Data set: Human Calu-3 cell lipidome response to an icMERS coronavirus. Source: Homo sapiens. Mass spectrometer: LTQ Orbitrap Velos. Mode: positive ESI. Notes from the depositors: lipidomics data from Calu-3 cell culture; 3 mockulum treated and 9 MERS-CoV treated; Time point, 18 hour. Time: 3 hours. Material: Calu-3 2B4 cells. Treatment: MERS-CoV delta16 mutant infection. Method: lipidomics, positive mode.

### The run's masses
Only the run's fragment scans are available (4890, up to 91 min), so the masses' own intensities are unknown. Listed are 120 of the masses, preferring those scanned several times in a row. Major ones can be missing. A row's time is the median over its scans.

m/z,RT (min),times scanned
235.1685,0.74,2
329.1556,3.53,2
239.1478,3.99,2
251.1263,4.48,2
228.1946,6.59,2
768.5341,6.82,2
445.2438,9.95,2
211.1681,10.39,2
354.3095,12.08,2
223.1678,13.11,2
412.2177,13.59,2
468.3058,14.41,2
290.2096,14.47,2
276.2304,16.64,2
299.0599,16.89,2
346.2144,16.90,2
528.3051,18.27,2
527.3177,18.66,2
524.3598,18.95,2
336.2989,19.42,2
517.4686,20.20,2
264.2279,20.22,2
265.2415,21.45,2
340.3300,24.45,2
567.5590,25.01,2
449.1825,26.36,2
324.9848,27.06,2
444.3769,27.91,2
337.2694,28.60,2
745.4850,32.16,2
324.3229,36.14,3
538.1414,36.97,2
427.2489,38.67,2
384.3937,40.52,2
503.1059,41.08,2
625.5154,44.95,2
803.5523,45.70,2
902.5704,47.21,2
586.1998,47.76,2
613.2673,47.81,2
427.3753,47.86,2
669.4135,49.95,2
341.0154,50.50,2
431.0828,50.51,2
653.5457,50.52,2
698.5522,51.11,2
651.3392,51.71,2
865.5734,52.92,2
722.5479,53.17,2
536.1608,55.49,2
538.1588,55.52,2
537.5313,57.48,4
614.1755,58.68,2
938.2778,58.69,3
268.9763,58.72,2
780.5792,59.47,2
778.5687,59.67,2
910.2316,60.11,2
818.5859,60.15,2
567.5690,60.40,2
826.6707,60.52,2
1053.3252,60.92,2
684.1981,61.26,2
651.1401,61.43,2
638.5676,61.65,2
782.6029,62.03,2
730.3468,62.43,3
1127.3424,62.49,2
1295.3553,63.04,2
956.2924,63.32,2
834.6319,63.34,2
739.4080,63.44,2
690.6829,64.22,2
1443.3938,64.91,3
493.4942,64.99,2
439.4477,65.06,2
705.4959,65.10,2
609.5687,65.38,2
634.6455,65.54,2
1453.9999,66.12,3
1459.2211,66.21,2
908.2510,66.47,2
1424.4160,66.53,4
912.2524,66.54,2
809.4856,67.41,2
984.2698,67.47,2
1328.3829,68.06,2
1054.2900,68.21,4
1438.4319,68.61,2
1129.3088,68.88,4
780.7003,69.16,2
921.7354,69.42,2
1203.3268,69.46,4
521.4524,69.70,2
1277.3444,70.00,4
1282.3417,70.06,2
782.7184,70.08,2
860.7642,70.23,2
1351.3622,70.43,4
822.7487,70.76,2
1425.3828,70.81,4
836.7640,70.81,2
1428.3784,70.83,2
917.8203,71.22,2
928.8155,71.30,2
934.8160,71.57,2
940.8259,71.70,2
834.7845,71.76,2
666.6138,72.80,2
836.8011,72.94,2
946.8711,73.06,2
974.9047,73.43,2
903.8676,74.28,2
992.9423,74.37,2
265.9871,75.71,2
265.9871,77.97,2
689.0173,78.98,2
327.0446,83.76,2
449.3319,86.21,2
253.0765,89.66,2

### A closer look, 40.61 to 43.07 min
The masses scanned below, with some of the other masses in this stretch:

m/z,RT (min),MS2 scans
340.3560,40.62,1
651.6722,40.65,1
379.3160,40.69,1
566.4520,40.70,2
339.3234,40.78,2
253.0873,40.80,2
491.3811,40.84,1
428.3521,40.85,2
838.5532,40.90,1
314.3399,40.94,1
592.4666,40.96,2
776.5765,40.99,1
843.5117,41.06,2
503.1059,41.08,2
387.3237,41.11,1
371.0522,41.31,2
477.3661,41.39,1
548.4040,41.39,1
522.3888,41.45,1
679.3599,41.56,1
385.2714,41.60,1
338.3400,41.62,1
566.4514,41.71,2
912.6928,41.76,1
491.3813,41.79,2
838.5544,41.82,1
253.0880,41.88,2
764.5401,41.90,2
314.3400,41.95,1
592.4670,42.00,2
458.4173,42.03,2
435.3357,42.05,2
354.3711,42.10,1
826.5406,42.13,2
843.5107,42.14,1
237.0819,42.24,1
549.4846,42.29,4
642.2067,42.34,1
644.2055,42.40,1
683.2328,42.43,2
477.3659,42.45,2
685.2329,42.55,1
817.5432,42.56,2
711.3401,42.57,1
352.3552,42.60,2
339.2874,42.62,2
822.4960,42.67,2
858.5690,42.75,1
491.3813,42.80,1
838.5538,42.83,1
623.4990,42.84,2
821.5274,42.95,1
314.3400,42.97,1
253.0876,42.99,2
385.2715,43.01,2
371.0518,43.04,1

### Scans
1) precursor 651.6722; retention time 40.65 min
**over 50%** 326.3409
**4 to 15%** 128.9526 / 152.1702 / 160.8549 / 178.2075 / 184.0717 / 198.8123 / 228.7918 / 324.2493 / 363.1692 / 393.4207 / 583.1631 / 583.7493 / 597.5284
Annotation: Best ion formula, uncertain: C42H87N2O2+. Estimated probability 0.63.
Peaks:
  326.3409: C21H44NO+
  393.4207: C26H53N2+

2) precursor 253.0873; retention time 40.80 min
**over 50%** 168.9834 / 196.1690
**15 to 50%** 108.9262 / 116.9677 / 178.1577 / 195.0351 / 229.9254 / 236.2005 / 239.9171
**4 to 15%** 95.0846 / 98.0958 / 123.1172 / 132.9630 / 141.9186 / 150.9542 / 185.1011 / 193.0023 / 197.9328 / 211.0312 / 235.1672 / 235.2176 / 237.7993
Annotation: By mass alone: 95.0846 C7H11+. Formula: undetermined. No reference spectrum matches.

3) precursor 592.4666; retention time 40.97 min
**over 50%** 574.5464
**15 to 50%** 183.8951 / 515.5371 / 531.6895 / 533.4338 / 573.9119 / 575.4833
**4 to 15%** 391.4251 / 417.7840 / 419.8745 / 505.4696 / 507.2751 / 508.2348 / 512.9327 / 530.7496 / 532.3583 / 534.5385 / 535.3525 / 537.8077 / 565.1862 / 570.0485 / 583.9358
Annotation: Composition C32H67NO6P+; not identified further. A better scan would help confirm this.

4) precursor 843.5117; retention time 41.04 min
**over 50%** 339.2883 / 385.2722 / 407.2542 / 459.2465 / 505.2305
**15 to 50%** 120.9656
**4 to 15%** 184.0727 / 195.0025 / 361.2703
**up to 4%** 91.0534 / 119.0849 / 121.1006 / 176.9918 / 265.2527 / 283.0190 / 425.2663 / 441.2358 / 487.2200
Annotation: Best ion formula, uncertain: C46H77NaO10P+.
Peaks:
  195.0025: C3H9NaO6P+
  339.2883: C21H39O3+
  361.2703: C21H38NaO3+
  459.2465: C21H41NaO7P+
  505.2305: C25H39NaO7P+

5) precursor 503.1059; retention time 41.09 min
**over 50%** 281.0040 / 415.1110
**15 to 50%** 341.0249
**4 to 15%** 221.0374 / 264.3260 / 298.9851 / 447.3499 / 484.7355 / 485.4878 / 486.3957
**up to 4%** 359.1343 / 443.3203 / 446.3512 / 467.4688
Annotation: Likely siloxane background ion. A better scan would help confirm this. Estimated probability 0.93.

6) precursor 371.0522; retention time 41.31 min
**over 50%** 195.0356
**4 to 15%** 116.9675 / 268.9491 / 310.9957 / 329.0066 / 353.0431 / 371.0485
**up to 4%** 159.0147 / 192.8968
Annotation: Likely metal adduct ion. Estimated probability 0.78.

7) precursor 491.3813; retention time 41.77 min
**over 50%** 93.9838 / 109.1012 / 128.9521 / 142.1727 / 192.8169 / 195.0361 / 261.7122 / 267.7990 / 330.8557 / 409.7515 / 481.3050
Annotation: Best ion formula, uncertain: C29H51N2O4+. A better scan would help confirm this.

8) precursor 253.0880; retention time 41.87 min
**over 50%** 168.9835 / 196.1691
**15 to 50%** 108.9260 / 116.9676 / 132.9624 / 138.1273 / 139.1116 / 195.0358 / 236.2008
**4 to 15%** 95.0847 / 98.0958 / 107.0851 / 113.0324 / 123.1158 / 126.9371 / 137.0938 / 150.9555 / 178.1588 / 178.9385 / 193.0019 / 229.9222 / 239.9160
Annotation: By mass alone: 139.1116 C9H15O+, 123.1158 C9H15+, 107.0851 C8H11+, 95.0847 C7H11+. Formula: undetermined. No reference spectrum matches.

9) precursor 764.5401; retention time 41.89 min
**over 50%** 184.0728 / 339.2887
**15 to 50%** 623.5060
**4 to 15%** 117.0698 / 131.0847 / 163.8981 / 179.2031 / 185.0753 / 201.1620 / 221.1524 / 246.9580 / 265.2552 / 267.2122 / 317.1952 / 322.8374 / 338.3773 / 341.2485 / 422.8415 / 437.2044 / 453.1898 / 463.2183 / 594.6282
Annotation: Tentatively the lipid PS 34:0 (C40H78NO10P, [M+H]+). A better scan would help confirm this. Estimated probability 0.65.
Peaks:
  117.0698: C9H9+
  131.0847: C10H11+
  184.0728: C5H15NO4P+
  221.1524: C14H21O2+
  317.1952: C16H29O6+
  338.3773: C23H48N+
  339.2887: C21H39O3+

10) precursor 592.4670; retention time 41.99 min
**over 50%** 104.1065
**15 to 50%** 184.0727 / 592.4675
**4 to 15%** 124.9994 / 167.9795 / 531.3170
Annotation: C32H67NO6P+; most likely C32H66NO6P as [M+H]+. No structure assigned. Estimated probability 0.98. Class: Glycerophospholipids.
Peaks:
  104.1065: C5H14NO+
  124.9994: C2H6O4P+
  184.0727: C5H15NO4P+
  592.4675: C32H67NO6P+ (precursor)

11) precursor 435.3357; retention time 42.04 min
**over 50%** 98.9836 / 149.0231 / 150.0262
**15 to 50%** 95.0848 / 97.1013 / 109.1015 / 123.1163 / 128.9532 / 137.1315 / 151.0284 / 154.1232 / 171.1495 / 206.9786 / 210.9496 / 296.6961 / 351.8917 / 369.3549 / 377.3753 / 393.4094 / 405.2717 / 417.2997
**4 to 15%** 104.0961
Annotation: By mass alone: 171.1495 C9H19N2O+, 137.1315 C10H17+, 123.1163 C9H15+, 109.1015 C8H13+, 97.1013 C7H13+, 95.0848 C7H11+. Formula: undetermined. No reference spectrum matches.

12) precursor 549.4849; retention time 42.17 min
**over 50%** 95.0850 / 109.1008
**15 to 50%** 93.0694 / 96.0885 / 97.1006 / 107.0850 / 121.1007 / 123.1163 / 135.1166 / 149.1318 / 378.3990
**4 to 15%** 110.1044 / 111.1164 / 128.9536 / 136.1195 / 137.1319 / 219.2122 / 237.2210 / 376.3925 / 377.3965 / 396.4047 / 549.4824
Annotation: C35H65O4+; most likely C35H66O5 as [M+H-H2O]+. No structure assigned. Estimated probability 0.88.
Peaks:
  93.0694: C7H9+
  95.0850: C7H11+
  97.1006: C7H13+
  107.0850: C8H11+
  109.1008: C8H13+
  111.1164: C8H15+
  121.1007: C9H13+
  123.1163: C9H15+
  135.1166: C10H15+
  137.1319: C10H17+
  149.1318: C11H17+
  237.2210: C16H29O+
  549.4824: C35H65O4+ (precursor)

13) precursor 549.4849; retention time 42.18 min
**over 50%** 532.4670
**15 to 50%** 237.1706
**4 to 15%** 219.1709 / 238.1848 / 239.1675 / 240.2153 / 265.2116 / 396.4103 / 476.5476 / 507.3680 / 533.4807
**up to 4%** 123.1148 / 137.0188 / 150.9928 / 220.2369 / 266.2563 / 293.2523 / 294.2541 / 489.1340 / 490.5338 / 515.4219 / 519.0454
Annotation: Best ion formula, uncertain: C35H65O4+. A better scan would help confirm this. Some main peaks are unassigned, so the spectrum may be mixed.

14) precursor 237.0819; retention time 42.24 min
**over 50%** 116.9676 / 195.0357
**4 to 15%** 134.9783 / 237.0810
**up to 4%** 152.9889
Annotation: Likely inorganic or metal-containing ion. Estimated probability 0.93.

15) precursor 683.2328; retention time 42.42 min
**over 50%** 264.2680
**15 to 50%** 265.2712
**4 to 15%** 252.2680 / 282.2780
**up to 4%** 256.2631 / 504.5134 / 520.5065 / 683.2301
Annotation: Formula: undetermined. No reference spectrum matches.

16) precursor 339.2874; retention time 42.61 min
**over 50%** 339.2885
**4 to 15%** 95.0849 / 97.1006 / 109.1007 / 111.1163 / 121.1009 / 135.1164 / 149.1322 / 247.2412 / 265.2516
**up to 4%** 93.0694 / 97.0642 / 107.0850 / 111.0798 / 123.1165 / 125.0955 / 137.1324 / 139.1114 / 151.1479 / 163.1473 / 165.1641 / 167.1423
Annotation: C21H39O3+; most likely C21H40O4 as [M+H-H2O]+. No structure assigned. Estimated probability 0.84.
Peaks:
  93.0694: C7H9+
  95.0849: C7H11+
  97.0642: C6H9O+
  97.1006: C7H13+
  107.0850: C8H11+
  109.1007: C8H13+
  111.0798: C7H11O+
  111.1163: C8H15+
  121.1009: C9H13+
  123.1165: C9H15+
  125.0955: C8H13O+
  135.1164: C10H15+
  137.1324: C10H17+
  139.1114: C9H15O+
  149.1322: C11H17+
  151.1479: C11H19+
  163.1473: C12H19+
  165.1641: C12H21+
  167.1423: C11H19O+
  247.2412: C18H31+ loss of C3H8O3
  265.2516: C18H33O+ loss of C3H6O2
  339.2885: C21H39O3+ (precursor)

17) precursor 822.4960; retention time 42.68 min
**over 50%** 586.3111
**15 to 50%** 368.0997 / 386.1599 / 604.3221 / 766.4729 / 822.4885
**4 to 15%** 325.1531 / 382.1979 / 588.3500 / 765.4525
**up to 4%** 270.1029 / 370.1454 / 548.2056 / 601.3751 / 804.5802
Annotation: C48H69N3NaO7+; most likely C48H69N3O7 as [M+Na]+. No structure assigned. A better scan would help confirm this. Estimated probability 0.83.
Chance of each structure for C48H69N3O7 [M+Na]+:
  CC(C)(C)c1cc(Cn2c(=O)n(Cc3cc(C(C)(C)C)c(O)c(C(C)(C)C)c3)c(=O)n(Cc3cc(C(C)(C)C)c(O)c(C(C)(C)CO)c3)c2=O)cc(C(C)(C)C)c1O (in silico), p=0.05
  CC(C)(C)c1cc(Cn2c(=O)n(Cc3cc(C(C)(C)C)c(O)c(C(C)(C)C)c3)c(=O)n(C(O)c3cc(C(C)(C)C)c(O)c(C(C)(C)C)c3)c2=O)cc(C(C)(C)C)c1O (in silico), p=0.03
  CC(C)(C)c1cc(Cn2c(=O)n(Cc3cc(C(C)(C)C)c(O)c(C(C)(C)C)c3)c(=O)n(Cc3cc(C(C)(C)C)c(O)c(C(C)(C)C)c3O)c2=O)cc(C(C)(C)C)c1O (in silico), p=0.03
  not listed, p=0.89
Peaks:
  325.1531: C19H21N2O3+
  368.0997: C20H15N3NaO3+
  586.3111: C34H45NNaO6+
  766.4729: C45H65N3NaO6+ loss of C3H4O

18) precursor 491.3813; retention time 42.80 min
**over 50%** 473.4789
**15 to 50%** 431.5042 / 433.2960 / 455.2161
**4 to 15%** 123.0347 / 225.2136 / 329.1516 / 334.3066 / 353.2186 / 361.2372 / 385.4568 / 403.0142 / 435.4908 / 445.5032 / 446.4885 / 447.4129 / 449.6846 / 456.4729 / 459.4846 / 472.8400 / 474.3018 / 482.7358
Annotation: Best ion formula, uncertain: C29H51N2O4+. A better scan would help confirm this. Some main peaks are unassigned, so the spectrum may be mixed.

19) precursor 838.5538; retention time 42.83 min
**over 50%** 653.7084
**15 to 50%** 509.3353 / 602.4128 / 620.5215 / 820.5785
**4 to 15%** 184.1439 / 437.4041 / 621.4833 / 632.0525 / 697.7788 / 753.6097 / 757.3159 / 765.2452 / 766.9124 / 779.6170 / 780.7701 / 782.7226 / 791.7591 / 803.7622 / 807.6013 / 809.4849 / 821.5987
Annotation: Best ion formula, uncertain: C46H81NO10P+. A better scan would help confirm this. Some main peaks are unassigned, so the spectrum may be mixed.

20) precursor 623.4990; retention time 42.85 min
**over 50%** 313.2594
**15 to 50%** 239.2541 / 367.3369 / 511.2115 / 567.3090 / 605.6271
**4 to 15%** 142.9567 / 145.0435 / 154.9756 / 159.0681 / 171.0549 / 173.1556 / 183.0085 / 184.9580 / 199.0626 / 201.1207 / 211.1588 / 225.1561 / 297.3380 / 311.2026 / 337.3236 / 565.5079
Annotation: Composition C41H67O4+; not identified further. A better scan would help confirm this. Some main peaks are unassigned, so the spectrum may be mixed.

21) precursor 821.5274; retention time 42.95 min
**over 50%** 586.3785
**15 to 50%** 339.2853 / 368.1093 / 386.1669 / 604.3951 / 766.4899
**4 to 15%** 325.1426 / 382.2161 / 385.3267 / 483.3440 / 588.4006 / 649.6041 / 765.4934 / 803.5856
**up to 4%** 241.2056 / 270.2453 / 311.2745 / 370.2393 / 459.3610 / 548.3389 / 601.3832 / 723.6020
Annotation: C46H78O10P+; most likely C46H77O10P as [M+H]+. No structure assigned. Estimated probability 0.74.
Peaks:
  325.1426: C20H21O4+
  386.1669: C29H22O+•
  586.3785: C35H55O5P+•
  766.4899: C46H71O7P+•

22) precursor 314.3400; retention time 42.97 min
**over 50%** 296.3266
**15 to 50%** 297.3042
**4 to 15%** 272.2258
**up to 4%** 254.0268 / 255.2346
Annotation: Best ion formula, uncertain: C20H44NO+. A better scan would help confirm this.

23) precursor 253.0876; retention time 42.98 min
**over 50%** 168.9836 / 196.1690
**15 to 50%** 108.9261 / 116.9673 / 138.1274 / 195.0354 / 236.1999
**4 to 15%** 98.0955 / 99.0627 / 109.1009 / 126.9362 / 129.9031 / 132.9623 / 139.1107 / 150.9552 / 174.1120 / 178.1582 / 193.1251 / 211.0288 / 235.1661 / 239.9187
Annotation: By mass alone: 109.1009 C8H13+. Formula: undetermined. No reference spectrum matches.

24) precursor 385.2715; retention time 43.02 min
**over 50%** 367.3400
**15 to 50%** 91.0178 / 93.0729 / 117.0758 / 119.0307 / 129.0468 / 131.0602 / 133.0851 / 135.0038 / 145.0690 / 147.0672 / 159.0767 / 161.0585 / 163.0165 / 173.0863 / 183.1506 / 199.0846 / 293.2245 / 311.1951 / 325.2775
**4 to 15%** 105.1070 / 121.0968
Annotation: Best ion formula, uncertain: C25H37O3+. Some main peaks are unassigned, so the spectrum may be mixed.

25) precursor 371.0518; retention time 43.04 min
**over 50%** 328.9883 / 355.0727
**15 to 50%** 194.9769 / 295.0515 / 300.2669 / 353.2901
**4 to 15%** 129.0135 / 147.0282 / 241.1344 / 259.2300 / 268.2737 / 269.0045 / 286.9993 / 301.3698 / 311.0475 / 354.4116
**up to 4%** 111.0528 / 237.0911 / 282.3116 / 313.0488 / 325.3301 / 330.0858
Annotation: Likely metal adduct ion. A better scan would help confirm this. Estimated probability 0.76.

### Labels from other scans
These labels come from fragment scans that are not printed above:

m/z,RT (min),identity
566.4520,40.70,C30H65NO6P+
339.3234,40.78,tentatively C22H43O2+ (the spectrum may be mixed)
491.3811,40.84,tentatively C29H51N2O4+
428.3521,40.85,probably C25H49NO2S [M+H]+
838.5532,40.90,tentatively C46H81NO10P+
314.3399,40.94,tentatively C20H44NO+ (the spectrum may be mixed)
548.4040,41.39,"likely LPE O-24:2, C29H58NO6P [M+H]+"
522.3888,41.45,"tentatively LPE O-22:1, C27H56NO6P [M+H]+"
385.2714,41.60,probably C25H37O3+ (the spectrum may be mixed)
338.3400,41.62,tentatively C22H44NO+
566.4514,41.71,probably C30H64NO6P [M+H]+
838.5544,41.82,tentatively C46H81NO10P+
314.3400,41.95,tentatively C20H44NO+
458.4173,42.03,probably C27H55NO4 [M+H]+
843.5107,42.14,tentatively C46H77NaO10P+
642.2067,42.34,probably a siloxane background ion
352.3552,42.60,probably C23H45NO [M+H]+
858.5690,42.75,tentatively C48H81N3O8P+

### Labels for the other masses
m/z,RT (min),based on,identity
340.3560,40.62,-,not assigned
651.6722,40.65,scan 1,tentatively C42H87N2O2+
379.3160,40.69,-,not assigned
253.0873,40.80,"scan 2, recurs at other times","not assigned (perhaps background, or a peak's tail)"
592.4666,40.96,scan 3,probably C32H67NO6P+
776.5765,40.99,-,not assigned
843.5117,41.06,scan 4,tentatively C46H77NaO10P+
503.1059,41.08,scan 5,probably a siloxane background ion
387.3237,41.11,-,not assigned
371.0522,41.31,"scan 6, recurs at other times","probably a metal adduct ion (perhaps background, or a peak's tail)"
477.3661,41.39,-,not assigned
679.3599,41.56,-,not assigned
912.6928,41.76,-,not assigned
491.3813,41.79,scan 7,tentatively C29H51N2O4+
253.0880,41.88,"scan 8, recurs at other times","not assigned (perhaps background, or a peak's tail)"
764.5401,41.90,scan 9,"tentatively PS 34:0, C40H78NO10P [M+H]+"
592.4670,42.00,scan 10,probably C32H66NO6P [M+H]+
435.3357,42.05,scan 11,not assigned
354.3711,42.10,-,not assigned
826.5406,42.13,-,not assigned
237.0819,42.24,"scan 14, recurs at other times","probably an inorganic or metal-containing ion (perhaps background, or a peak's tail)"
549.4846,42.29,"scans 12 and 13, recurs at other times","probably C35H66O5 [M+H-H2O]+ (perhaps background, or a peak's tail)"
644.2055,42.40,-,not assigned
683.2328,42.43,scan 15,not assigned
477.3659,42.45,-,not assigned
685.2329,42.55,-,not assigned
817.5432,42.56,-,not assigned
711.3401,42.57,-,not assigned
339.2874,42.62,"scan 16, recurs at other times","probably C21H40O4 [M+H-H2O]+ (perhaps background, or a peak's tail)"
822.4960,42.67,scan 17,probably C48H69N3O7 [M+Na]+
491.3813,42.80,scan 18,tentatively C29H51N2O4+ (the spectrum may be mixed)
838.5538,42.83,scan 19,tentatively C46H81NO10P+ (the spectrum may be mixed)
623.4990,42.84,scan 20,probably C41H67O4+ (the spectrum may be mixed)
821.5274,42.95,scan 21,probably C46H77O10P [M+H]+
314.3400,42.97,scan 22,tentatively C20H44NO+
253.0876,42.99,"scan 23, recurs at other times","not assigned (perhaps background, or a peak's tail)"
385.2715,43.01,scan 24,tentatively C25H37O3+ (the spectrum may be mixed)
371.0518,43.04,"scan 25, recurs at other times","probably a metal adduct ion (perhaps background, or a peak's tail)"